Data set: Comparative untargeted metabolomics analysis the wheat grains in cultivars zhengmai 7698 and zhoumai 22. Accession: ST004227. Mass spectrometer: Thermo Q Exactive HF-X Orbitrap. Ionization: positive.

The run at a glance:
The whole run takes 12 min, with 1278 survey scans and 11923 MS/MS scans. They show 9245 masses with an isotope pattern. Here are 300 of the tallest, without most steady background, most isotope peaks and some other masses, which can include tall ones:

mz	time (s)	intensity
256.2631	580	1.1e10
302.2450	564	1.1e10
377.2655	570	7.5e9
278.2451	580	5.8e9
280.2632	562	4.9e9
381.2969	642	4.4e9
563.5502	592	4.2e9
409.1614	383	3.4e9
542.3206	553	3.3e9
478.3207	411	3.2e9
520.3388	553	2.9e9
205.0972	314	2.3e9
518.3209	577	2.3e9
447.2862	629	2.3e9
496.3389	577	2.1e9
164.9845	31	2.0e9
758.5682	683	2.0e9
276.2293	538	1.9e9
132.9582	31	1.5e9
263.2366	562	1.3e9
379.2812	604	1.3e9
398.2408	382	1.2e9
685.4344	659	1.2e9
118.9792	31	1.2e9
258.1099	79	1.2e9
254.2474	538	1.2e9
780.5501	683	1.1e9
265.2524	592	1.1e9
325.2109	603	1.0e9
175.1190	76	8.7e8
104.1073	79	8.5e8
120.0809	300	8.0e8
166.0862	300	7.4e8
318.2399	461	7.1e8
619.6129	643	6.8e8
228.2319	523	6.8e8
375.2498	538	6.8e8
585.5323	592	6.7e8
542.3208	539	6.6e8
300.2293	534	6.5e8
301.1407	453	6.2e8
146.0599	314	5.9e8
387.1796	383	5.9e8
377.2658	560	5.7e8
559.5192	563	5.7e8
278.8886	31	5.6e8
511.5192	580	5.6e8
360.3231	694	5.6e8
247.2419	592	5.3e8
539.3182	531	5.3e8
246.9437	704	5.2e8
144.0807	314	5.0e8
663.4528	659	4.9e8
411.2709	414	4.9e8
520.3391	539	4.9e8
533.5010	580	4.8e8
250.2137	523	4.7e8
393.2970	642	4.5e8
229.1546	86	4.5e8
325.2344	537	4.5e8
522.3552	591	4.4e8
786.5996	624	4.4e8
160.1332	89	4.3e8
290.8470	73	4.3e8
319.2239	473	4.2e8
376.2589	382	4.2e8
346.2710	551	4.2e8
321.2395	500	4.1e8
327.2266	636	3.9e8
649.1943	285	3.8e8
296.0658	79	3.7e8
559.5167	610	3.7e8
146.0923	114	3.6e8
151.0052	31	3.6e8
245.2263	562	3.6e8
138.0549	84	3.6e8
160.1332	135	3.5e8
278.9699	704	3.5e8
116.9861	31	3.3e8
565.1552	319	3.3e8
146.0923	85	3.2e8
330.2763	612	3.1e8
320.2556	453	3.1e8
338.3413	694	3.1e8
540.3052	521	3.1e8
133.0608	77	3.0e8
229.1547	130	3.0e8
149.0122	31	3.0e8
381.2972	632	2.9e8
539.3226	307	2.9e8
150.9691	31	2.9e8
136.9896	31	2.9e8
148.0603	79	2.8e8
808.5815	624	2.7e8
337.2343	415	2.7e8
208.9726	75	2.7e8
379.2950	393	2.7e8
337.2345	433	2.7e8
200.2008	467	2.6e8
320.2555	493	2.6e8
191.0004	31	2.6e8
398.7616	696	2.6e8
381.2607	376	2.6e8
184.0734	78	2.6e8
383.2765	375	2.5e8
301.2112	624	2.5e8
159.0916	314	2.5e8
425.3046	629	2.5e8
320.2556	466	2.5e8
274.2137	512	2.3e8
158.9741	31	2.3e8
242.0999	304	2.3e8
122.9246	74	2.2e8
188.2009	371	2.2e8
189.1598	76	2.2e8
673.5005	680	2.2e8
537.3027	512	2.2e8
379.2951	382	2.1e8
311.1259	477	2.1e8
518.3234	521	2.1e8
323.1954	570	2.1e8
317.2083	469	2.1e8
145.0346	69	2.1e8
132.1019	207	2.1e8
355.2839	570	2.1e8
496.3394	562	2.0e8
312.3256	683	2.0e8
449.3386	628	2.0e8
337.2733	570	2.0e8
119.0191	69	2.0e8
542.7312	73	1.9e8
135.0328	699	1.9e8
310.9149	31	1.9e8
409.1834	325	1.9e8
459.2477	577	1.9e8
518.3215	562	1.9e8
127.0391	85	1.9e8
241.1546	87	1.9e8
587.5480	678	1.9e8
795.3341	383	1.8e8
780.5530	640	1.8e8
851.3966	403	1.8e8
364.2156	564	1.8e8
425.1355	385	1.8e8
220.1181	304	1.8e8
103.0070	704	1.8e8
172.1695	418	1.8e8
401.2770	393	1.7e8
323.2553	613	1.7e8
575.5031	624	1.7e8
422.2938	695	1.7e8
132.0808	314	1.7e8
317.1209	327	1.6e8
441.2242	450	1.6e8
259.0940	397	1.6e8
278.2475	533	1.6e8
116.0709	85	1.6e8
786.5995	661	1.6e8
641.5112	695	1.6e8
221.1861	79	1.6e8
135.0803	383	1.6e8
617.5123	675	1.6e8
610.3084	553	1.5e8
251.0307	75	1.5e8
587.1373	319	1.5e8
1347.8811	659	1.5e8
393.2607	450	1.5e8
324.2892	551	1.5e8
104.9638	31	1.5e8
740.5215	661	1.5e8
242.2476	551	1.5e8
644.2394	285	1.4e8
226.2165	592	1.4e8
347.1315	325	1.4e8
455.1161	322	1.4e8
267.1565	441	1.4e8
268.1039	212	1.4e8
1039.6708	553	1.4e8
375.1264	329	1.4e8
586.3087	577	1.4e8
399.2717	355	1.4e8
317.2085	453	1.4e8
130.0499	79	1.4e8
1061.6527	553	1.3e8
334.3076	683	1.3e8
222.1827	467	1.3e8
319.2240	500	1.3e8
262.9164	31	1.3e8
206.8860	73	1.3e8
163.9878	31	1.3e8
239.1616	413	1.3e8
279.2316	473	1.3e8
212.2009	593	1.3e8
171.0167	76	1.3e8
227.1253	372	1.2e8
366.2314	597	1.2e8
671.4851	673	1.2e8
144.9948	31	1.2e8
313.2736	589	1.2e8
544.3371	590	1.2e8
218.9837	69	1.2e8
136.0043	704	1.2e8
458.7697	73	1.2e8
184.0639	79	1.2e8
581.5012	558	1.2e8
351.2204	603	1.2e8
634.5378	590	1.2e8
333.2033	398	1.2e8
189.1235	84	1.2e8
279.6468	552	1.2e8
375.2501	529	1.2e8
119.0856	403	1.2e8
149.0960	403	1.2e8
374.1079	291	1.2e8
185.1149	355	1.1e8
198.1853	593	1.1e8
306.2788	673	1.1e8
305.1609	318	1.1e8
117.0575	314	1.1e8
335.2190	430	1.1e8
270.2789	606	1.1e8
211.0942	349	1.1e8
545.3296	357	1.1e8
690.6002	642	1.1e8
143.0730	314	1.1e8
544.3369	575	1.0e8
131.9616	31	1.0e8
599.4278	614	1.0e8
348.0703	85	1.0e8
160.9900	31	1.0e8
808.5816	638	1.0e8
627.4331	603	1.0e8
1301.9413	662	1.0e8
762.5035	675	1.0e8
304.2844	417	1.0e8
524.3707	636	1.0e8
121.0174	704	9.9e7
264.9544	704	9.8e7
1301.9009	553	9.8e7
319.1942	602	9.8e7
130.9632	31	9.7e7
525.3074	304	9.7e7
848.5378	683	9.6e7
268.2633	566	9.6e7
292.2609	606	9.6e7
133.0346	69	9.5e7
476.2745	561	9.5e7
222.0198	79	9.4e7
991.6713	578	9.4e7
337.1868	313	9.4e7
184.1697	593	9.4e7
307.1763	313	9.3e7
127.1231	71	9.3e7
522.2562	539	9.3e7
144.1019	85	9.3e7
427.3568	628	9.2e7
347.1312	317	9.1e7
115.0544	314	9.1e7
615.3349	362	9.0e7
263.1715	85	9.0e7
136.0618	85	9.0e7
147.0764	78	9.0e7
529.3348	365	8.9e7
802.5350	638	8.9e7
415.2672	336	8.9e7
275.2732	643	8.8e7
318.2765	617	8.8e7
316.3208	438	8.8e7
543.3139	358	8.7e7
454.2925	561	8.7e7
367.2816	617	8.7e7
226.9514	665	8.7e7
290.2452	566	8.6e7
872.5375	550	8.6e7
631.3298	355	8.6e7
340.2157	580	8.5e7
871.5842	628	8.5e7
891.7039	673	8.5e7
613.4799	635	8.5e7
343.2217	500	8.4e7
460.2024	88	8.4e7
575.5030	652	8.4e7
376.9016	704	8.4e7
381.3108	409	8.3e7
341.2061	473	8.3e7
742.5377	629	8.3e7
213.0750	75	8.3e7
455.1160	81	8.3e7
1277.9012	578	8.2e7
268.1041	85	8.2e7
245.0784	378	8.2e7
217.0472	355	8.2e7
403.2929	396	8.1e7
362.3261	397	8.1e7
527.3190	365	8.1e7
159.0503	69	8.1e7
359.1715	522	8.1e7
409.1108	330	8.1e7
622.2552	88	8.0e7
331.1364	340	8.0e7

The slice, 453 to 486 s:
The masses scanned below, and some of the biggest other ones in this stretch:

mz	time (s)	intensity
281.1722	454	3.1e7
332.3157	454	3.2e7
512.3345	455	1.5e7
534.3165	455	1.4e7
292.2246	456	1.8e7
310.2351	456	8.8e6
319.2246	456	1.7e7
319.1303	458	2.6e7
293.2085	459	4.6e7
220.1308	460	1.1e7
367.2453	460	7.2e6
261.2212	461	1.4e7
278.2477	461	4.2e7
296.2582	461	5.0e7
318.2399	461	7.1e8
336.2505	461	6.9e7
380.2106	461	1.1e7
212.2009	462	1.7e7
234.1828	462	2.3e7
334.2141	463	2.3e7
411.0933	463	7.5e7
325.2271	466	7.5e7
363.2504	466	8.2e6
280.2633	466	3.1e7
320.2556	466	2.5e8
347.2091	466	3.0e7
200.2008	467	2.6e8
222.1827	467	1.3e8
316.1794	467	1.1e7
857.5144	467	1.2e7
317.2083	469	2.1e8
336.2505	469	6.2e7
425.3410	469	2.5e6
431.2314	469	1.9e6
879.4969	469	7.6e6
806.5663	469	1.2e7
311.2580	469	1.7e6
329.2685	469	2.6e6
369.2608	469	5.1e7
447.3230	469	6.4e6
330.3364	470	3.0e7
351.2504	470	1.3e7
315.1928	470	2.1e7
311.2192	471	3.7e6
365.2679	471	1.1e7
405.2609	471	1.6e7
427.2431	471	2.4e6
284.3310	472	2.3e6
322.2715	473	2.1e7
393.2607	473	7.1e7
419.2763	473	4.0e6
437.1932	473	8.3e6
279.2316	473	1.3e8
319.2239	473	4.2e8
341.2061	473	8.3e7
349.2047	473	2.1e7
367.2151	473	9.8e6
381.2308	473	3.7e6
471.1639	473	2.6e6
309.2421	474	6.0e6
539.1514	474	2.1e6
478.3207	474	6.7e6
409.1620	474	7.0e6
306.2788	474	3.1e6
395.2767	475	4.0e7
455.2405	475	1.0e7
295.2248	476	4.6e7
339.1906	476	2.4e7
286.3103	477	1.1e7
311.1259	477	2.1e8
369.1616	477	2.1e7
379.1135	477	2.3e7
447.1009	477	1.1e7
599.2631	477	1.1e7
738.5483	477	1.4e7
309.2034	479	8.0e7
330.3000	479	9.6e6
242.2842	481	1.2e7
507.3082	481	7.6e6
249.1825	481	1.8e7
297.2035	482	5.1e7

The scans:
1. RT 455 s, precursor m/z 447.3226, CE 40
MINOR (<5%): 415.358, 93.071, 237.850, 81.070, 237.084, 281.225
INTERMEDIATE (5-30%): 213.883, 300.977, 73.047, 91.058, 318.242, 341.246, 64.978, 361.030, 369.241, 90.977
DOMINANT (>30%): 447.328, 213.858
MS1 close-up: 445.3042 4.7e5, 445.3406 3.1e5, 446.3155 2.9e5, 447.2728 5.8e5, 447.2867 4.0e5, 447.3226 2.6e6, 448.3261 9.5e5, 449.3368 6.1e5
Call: Fragments with one fitting formula: 93.071 C7H9+, 81.070 C6H9+.

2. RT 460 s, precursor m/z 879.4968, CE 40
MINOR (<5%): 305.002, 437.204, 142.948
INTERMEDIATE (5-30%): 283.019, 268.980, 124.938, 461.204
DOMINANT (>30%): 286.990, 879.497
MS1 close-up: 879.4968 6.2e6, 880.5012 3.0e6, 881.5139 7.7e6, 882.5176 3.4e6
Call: C45H77NaO13P+; most likely C45H77O13P as [M+Na]+. No structure assigned. A better scan would help confirm this. Confidence 0.84.
Peak formulas, by exact mass:
- 283.019: C6H13NaO9P+
- 879.497: C45H77NaO13P+ precursor

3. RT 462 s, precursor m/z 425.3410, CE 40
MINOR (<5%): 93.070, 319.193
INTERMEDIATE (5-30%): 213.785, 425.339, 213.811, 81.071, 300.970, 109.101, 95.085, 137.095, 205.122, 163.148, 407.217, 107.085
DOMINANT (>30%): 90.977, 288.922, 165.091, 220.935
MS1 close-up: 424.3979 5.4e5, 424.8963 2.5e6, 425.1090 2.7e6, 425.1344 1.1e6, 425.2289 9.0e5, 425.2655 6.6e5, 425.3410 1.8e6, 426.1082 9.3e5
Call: The ion is C29H45O2+. A better scan would help confirm this. The spectrum may be mixed.

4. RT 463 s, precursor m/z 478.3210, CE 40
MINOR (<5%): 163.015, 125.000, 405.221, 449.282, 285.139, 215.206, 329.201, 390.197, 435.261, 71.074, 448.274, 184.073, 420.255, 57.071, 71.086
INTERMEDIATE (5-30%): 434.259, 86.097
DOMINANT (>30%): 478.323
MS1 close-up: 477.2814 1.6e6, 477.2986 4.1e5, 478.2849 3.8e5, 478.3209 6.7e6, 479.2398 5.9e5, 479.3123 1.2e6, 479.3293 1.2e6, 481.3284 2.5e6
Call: [M+H]+ of C33H39N3; best candidate, uncertain: CCN=C1C=CC(=C(c2ccc(N(CC)CC)cc2)c2ccc(N(CC)CC)cc2)c2ccccc21. Confidence 0.70.
Candidates for C33H39N3 [M+H]+, with the chance of each:
- CCN=C1C=CC(=C(c2ccc(N(CC)CC)cc2)c2ccc(N(CC)CC)cc2)c2ccccc21 (0.70)
- something else (0.30)
Peak formulas, by exact mass:
- 57.071: C4H9+
- 71.086: C5H11+
- 86.097: C5H12N+
- 285.139: C20H17N2+ (C13H23N lost)
- 329.201: C23H25N2+ (C10H15N lost)
- 434.259: C30H32N3+ (C3H8 lost)
- 449.282: C31H35N3+•
- 478.323: C33H40N3+ precursor

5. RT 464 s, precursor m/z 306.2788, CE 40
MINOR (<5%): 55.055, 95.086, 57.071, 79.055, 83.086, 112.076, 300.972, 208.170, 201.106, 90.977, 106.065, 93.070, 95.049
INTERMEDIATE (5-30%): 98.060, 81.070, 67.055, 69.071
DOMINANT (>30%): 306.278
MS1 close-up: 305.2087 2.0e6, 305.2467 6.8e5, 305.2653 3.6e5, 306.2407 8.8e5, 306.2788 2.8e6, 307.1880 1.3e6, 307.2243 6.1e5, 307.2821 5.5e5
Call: C20H36NO+; most likely C20H35NO as [M+H]+. No structure assigned. Confidence 0.71.
Peak formulas, by exact mass:
- 55.055: C4H7+
- 57.071: C4H9+
- 67.055: C5H7+
- 69.071: C5H9+
- 79.055: C6H7+
- 81.070: C6H9+
- 83.086: C6H11+
- 93.070: C7H9+
- 95.049: C6H7O+
- 95.086: C7H11+
- 98.060: C5H8NO+
- 106.065: C7H8N+
- 112.076: C6H10NO+ (C14H26 lost)
- 208.170: C13H22NO+ (C7H14 lost)
- 306.278: C20H36NO+ precursor

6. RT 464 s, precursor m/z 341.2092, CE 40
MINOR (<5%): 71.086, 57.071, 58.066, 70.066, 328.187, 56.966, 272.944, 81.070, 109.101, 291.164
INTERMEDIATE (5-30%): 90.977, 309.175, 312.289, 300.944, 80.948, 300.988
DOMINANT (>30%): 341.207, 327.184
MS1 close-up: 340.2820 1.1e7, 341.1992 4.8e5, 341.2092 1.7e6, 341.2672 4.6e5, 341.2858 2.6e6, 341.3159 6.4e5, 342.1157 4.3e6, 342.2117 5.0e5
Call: Fragments with one fitting formula: 109.101 C8H13+, 81.070 C6H9+, 71.086 C5H11+, 70.066 C4H8N+, 58.066 C3H8N+, 57.071 C4H9+. The spectrum may be mixed.

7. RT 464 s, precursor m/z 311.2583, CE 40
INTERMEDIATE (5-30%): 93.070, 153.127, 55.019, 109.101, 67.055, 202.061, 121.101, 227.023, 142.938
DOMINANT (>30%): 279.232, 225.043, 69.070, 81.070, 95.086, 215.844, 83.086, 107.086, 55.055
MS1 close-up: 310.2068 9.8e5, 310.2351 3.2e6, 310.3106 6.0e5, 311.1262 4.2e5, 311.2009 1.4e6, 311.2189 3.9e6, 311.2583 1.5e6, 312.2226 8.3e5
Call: The ion is C19H35O3+. Confidence 0.99.
Peak formulas, by exact mass:
- 55.019: C3H3O+
- 55.055: C4H7+
- 67.055: C5H7+
- 69.070: C5H9+
- 81.070: C6H9+
- 83.086: C6H11+
- 93.070: C7H9+
- 95.086: C7H11+
- 107.086: C8H11+
- 109.101: C8H13+
- 121.101: C9H13+ (C10H22O3 lost)
- 153.127: C10H17O+ (C9H18O2 lost)
- 279.232: C18H31O2+ (CH4O lost)

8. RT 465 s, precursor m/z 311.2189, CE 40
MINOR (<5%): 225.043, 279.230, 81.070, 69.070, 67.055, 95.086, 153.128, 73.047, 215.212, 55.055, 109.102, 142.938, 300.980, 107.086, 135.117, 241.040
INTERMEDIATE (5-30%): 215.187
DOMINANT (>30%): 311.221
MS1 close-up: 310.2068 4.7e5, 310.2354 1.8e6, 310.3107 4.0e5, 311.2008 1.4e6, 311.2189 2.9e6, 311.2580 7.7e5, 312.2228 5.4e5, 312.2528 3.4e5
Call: Fragments with one fitting formula: 109.102 C8H13+, 107.086 C8H11+, 95.086 C7H11+, 81.070 C6H9+, 69.070 C5H9+, 67.055 C5H7+, 55.055 C4H7+. The spectrum may be mixed.

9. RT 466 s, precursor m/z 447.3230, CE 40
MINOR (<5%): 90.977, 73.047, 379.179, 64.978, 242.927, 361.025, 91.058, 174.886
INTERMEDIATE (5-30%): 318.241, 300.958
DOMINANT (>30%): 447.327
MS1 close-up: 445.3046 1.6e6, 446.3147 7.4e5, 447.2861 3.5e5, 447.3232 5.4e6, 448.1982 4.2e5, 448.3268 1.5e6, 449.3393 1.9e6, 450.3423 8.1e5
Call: Best ion formula, uncertain: C29H44NaO2+. Another ion of the same compound would help confirm this.

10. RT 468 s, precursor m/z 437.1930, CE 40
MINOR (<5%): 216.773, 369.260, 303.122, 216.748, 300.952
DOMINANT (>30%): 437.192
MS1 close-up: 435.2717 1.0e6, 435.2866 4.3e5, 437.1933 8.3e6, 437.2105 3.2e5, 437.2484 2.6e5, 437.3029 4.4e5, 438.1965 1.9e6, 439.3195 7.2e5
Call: Best ion formula, uncertain: C24H30NaO6+.

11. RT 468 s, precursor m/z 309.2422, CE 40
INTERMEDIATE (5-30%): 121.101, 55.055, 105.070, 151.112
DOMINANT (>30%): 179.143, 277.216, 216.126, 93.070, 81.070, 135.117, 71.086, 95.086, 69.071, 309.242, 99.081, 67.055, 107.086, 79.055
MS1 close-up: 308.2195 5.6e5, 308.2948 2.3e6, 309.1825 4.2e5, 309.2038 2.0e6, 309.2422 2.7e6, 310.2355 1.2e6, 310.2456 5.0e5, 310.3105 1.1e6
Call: Tentatively the lipid FA 18:3;O methyl ester (C19H32O3, [M+H]+). Confidence 0.63. The spectrum may be mixed.
Peak formulas, by exact mass:
- 55.055: C4H7+
- 67.055: C5H7+
- 69.071: C5H9+
- 71.086: C5H11+
- 79.055: C6H7+
- 81.070: C6H9+
- 93.070: C7H9+
- 95.086: C7H11+
- 99.081: C6H11O+
- 105.070: C8H9+
- 107.086: C8H11+
- 121.101: C9H13+ (C10H20O3 lost)
- 135.117: C10H15+ (C9H18O3 lost)
- 151.112: C10H15O+ (C9H18O2 lost)
- 179.143: C12H19O+ (C7H14O2 lost)
- 277.216: C18H29O2+ (CH4O lost)
- 309.242: C19H33O3+ precursor

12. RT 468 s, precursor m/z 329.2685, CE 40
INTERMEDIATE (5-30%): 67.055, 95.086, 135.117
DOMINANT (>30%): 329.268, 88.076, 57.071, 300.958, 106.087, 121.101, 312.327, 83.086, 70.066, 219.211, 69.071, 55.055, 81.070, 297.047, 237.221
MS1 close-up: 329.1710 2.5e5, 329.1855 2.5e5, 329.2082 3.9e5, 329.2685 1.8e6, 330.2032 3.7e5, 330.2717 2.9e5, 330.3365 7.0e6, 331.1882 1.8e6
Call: Fragments with one fitting formula: 121.101 C9H13+, 106.087 C4H12NO2+, 95.086 C7H11+, 88.076 C4H10NO+, 83.086 C6H11+, 81.070 C6H9+, 70.066 C4H8N+, 69.071 C5H9+, 67.055 C5H7+, 57.071 C4H9+, 55.055 C4H7+. Often a marker: 70.066 (proline immonium); isomers are possible.

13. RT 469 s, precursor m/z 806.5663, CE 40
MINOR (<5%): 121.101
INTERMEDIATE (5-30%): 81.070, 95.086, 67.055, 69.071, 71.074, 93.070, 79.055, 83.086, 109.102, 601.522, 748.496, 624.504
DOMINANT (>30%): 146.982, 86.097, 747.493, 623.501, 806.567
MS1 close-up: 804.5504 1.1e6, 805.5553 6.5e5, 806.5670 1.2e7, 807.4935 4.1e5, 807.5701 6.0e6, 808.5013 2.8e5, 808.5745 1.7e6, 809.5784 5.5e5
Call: Best ion formula, uncertain: C44H82NNaO8P+. Confidence 0.88. Likely class: Glycerophospholipids.
Peak formulas, by exact mass:
- 67.055: C5H7+
- 69.071: C5H9+
- 79.055: C6H7+
- 81.070: C6H9+
- 83.086: C6H11+
- 86.097: C5H12N+
- 93.070: C7H9+
- 95.086: C7H11+
- 109.102: C8H13+
- 121.101: C9H13+
- 146.982: C2H5NaO4P+
- 601.522: C39H69O4+
- 747.493: C41H73NaO8P+ (C3H9N lost)
- 806.567: C44H82NNaO8P+ precursor

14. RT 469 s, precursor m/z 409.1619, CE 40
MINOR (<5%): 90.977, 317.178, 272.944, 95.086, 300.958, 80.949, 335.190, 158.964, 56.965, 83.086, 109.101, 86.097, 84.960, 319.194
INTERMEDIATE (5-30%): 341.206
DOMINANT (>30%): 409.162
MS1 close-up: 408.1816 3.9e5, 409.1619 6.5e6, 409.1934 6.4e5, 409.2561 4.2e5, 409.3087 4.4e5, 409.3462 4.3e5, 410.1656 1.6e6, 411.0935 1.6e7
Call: Fragments with one fitting formula: 109.101 C8H13+, 95.086 C7H11+, 86.097 C5H12N+, 83.086 C6H11+.

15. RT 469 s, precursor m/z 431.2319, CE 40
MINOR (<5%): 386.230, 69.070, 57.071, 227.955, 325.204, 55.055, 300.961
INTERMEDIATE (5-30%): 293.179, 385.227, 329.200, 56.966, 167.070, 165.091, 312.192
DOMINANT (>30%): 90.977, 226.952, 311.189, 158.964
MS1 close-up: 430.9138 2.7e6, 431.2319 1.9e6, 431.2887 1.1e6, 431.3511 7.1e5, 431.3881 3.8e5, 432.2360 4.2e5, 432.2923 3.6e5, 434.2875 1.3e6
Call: Best ion formula, uncertain: C19H35N4O5S+. The call may need more than this one scan. Some main peaks are unassigned, so the spectrum may be mixed. The spectrum may be mixed.

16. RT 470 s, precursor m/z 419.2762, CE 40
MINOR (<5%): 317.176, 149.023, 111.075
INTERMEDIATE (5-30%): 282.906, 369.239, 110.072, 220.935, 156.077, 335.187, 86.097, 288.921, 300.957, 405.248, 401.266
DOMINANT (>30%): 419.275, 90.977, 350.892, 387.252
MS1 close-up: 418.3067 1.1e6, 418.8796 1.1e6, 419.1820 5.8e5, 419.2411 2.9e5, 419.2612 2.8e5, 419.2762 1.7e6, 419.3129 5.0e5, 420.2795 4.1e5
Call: Mass differences fit CH4O to 387.252. Fragments with one fitting formula: 156.077 C6H10N3O2+, 86.097 C5H12N+. The spectrum may be mixed.

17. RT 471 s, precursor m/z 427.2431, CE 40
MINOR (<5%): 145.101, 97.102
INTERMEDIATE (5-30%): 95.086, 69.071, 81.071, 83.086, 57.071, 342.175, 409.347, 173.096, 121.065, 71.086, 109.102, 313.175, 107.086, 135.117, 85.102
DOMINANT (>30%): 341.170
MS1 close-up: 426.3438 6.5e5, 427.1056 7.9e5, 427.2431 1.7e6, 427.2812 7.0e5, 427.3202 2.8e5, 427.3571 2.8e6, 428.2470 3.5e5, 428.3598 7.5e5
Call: Fragments with one fitting formula: 135.117 C10H15+, 121.065 C8H9O+, 109.102 C8H13+, 107.086 C8H11+, 95.086 C7H11+, 85.102 C6H13+, 83.086 C6H11+, 81.071 C6H9+, 71.086 C5H11+, 69.071 C5H9+, 57.071 C4H9+. The spectrum may be mixed.

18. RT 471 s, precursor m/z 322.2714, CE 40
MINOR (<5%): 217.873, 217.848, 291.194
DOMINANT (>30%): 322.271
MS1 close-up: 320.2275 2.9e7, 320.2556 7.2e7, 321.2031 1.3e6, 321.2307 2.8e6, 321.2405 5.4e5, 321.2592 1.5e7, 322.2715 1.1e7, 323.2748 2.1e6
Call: Best ion formula, uncertain: C18H37NNaO2+. Another ion of the same compound would help confirm this.

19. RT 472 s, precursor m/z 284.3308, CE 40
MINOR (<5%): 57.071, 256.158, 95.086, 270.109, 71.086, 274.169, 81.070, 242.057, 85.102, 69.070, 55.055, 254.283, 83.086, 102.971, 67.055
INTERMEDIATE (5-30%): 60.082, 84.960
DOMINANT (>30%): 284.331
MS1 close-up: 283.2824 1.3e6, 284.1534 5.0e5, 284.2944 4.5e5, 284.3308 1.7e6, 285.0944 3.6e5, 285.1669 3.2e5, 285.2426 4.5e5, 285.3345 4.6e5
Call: The ion is C19H42N+.

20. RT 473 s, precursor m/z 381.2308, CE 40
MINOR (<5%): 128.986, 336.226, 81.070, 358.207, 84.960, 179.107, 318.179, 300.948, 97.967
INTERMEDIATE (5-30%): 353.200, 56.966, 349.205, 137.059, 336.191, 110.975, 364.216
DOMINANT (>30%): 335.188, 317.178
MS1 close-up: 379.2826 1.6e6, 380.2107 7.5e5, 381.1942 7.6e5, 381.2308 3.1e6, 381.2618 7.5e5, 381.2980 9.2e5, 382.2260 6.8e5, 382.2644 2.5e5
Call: Candidate ion formulas, none certain: C18H37O6S+, score 0.50. Mass differences fit C2H4 to 353.200.

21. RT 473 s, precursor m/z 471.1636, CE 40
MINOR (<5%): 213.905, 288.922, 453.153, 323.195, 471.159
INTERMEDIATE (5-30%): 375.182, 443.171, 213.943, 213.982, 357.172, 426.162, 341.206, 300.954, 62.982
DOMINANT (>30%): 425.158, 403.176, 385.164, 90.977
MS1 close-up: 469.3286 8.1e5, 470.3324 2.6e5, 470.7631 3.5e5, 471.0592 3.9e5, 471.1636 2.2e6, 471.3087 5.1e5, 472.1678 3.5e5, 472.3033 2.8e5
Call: Mass differences fit CO to 443.171, CH2O2 to 425.158, C3H2O3 to 385.164.

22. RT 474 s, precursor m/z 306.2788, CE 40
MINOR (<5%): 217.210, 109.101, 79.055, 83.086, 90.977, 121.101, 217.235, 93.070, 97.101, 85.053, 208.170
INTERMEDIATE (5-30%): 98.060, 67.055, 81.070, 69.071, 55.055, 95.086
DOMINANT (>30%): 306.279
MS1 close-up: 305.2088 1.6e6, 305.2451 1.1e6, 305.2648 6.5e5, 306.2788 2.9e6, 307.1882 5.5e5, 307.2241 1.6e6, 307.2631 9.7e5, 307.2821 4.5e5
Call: C20H36NO+; most likely C20H35NO as [M+H]+. No structure assigned. Confidence 0.72.
Peak formulas, by exact mass:
- 55.055: C4H7+
- 67.055: C5H7+
- 69.071: C5H9+
- 79.055: C6H7+
- 81.070: C6H9+
- 83.086: C6H11+
- 93.070: C7H9+
- 95.086: C7H11+
- 97.101: C7H13+
- 98.060: C5H8NO+
- 109.101: C8H13+ (C12H23NO lost)
- 121.101: C9H13+ (C11H23NO lost)
- 208.170: C13H22NO+ (C7H14 lost)
- 306.279: C20H36NO+ precursor

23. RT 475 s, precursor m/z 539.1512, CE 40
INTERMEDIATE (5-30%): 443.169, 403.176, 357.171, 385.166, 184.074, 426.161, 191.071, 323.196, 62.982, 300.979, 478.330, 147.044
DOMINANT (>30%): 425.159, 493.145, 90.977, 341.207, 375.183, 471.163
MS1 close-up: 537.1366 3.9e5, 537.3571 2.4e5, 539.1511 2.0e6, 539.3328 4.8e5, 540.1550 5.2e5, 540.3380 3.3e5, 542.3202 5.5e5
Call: Mass differences fit CH2O2 to 493.145.

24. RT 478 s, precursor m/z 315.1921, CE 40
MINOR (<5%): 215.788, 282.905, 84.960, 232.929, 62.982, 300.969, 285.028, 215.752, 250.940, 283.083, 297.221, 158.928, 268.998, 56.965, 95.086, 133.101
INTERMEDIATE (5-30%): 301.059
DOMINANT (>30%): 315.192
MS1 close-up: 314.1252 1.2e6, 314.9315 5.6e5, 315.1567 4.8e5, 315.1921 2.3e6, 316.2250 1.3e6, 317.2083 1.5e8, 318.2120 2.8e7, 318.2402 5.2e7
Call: Fragments with one fitting formula: 133.101 C10H13+, 95.086 C7H11+.

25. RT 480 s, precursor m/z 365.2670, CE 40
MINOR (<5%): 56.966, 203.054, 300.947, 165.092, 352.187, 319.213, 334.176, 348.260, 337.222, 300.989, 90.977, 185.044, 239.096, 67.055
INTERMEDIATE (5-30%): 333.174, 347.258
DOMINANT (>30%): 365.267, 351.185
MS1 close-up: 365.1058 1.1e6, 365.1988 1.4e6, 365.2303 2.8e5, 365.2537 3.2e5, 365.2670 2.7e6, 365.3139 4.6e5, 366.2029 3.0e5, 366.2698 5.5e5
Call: Mass differences fit H2O to 347.258. Fragments with one fitting formula: 67.055 C5H7+. The spectrum may be mixed.

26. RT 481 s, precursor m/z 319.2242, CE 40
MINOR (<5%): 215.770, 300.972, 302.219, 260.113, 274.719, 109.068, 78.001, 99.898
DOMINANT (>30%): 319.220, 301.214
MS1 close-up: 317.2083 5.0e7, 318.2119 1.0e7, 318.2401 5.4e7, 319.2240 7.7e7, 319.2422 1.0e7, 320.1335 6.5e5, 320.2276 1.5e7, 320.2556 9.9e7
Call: Candidate ion formulas, none certain: C15H31N2O5+, score 0.22. Mass differences fit H2O to 301.214.

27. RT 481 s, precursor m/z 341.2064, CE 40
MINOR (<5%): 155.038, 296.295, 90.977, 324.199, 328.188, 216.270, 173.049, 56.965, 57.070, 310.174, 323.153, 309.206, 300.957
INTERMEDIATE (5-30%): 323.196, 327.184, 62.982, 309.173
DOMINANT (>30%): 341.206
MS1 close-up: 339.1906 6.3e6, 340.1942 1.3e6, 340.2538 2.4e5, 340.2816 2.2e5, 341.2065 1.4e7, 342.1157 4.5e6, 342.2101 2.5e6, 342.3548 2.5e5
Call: Mass differences fit H2O to 323.196. Fragments with one fitting formula: 57.070 C4H9+.

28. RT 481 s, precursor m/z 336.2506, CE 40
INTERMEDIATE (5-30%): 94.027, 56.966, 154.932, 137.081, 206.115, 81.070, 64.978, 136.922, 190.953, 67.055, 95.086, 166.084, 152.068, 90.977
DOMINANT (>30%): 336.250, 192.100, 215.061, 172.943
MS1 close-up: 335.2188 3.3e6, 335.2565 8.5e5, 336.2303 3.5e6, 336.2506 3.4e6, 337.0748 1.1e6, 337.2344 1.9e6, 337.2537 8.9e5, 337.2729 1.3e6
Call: Fragments with one fitting formula: 95.086 C7H11+, 81.070 C6H9+, 67.055 C5H7+. The spectrum may be mixed.

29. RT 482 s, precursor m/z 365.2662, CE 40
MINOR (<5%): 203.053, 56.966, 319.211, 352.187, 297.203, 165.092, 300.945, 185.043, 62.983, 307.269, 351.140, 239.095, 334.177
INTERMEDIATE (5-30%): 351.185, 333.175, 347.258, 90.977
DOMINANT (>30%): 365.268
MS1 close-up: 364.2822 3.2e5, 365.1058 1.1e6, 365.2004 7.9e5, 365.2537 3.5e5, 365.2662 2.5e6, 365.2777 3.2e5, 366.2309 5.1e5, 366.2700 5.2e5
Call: Best ion formula, uncertain: C20H38NaO4+. The call may need more than this one scan. The spectrum may be mixed.

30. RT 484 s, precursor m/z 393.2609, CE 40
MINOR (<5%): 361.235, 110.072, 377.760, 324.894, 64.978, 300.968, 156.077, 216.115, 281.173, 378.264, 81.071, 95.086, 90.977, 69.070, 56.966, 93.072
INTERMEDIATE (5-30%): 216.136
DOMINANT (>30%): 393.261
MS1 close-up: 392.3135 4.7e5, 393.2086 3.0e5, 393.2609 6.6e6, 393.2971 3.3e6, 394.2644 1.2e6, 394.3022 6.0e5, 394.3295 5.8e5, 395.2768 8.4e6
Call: Mass differences fit CH4O to 361.235. Fragments with one fitting formula: 156.077 C6H10N3O2+, 110.072 C5H8N3+, 95.086 C7H11+, 81.071 C6H9+, 69.070 C5H9+. Often a marker: 110.072 (histidine immonium); isomers are possible.

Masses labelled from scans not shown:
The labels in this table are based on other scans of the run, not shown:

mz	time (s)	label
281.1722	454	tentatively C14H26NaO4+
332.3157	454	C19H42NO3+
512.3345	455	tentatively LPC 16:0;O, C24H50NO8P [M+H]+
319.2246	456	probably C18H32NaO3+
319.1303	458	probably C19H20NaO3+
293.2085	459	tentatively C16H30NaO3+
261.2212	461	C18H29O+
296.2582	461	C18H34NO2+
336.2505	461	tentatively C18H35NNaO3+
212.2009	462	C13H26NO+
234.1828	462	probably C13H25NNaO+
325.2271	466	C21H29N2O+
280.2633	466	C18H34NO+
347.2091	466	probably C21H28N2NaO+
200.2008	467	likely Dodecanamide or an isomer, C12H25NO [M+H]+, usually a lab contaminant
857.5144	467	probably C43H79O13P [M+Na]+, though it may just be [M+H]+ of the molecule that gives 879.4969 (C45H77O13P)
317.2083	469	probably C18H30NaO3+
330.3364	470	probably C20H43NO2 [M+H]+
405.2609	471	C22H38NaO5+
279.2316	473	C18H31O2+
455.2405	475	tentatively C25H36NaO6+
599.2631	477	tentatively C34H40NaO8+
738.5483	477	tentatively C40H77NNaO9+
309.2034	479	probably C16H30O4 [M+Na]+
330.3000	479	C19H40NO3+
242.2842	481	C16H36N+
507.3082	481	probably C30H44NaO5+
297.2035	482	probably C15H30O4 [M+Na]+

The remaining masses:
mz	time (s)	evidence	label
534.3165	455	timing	probably [M+Na]+ of the molecule that gives 512.3345 (tentatively LPC 16:0;O)
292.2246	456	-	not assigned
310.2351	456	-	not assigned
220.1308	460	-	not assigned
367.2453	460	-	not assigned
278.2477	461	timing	probably [M+H-H2O]+ of the molecule that gives 296.2582 (C18H33NO2)
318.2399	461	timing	probably [M+Na]+ of the molecule that gives 296.2582 (C18H33NO2)
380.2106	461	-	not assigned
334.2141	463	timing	probably [M+K]+ of the molecule that gives 296.2582 (C18H33NO2)
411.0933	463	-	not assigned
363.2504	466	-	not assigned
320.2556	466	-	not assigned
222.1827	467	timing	probably [M+Na]+ of the molecule that gives 200.2008 (likely Dodecanamide or an isomer), usually a lab contaminant
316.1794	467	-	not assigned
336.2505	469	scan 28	not assigned
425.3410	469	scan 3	probably C29H45O2+ (the spectrum may be mixed)
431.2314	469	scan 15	tentatively C19H35N4O5S+ (the spectrum may be mixed)
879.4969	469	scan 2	probably C45H77O13P [M+Na]+
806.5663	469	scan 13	tentatively C44H82NNaO8P+
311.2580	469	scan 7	C19H35O3+
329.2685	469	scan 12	not assigned
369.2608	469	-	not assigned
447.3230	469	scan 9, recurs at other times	tentatively C29H44NaO2+ (perhaps background, or a peak's tail)
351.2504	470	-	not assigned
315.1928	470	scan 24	not assigned
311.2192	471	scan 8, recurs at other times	not assigned (perhaps background, or a peak's tail)
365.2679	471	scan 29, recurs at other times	tentatively C20H38NaO4+ (the spectrum may be mixed) (perhaps background, or a peak's tail)
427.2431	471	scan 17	not assigned
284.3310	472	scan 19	probably C19H42N+
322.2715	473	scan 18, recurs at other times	tentatively C18H37NNaO2+ (perhaps background, or a peak's tail)
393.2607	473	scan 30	not assigned
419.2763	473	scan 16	not assigned
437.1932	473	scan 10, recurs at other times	tentatively C24H30NaO6+ (perhaps background, or a peak's tail)
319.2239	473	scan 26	not assigned
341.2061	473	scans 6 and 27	not assigned
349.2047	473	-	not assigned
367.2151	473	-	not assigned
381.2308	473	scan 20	not assigned
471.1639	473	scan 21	not assigned
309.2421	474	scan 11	tentatively FA 18:3;O methyl ester, C19H32O3 [M+H]+ (the spectrum may be mixed)
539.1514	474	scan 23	not assigned
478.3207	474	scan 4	tentatively CCN=C1C=CC(=C(c2ccc(N(CC)CC)cc2)c2ccc(N(CC)CC)cc2)c2ccccc21, C33H39N3 [M+H]+, usually a lab contaminant
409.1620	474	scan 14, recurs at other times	not assigned (perhaps background, or a peak's tail)
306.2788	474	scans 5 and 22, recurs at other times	probably C20H35NO [M+H]+ (perhaps background, or a peak's tail)
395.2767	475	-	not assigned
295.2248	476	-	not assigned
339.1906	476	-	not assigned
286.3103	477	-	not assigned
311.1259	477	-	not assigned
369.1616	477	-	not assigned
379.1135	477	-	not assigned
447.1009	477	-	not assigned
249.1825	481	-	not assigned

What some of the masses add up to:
- At 455 s, 2 masses probably come from one molecule, tentatively LPC 16:0;O (C24H50NO8P): 512.3345 [M+H]+ and 534.3165 [M+Na]+.
- At 461 s, 4 masses probably come from one molecule, C18H33NO2: 296.2582 [M+H]+, 318.2399 [M+Na]+, 334.2141 [M+K]+ and 278.2477 [M+H-H2O]+.
- At 467 s, 2 masses probably come from one molecule, likely Dodecanamide or an isomer (C12H25NO), usually a lab contaminant: 200.2008 [M+H]+ and 222.1827 [M+Na]+.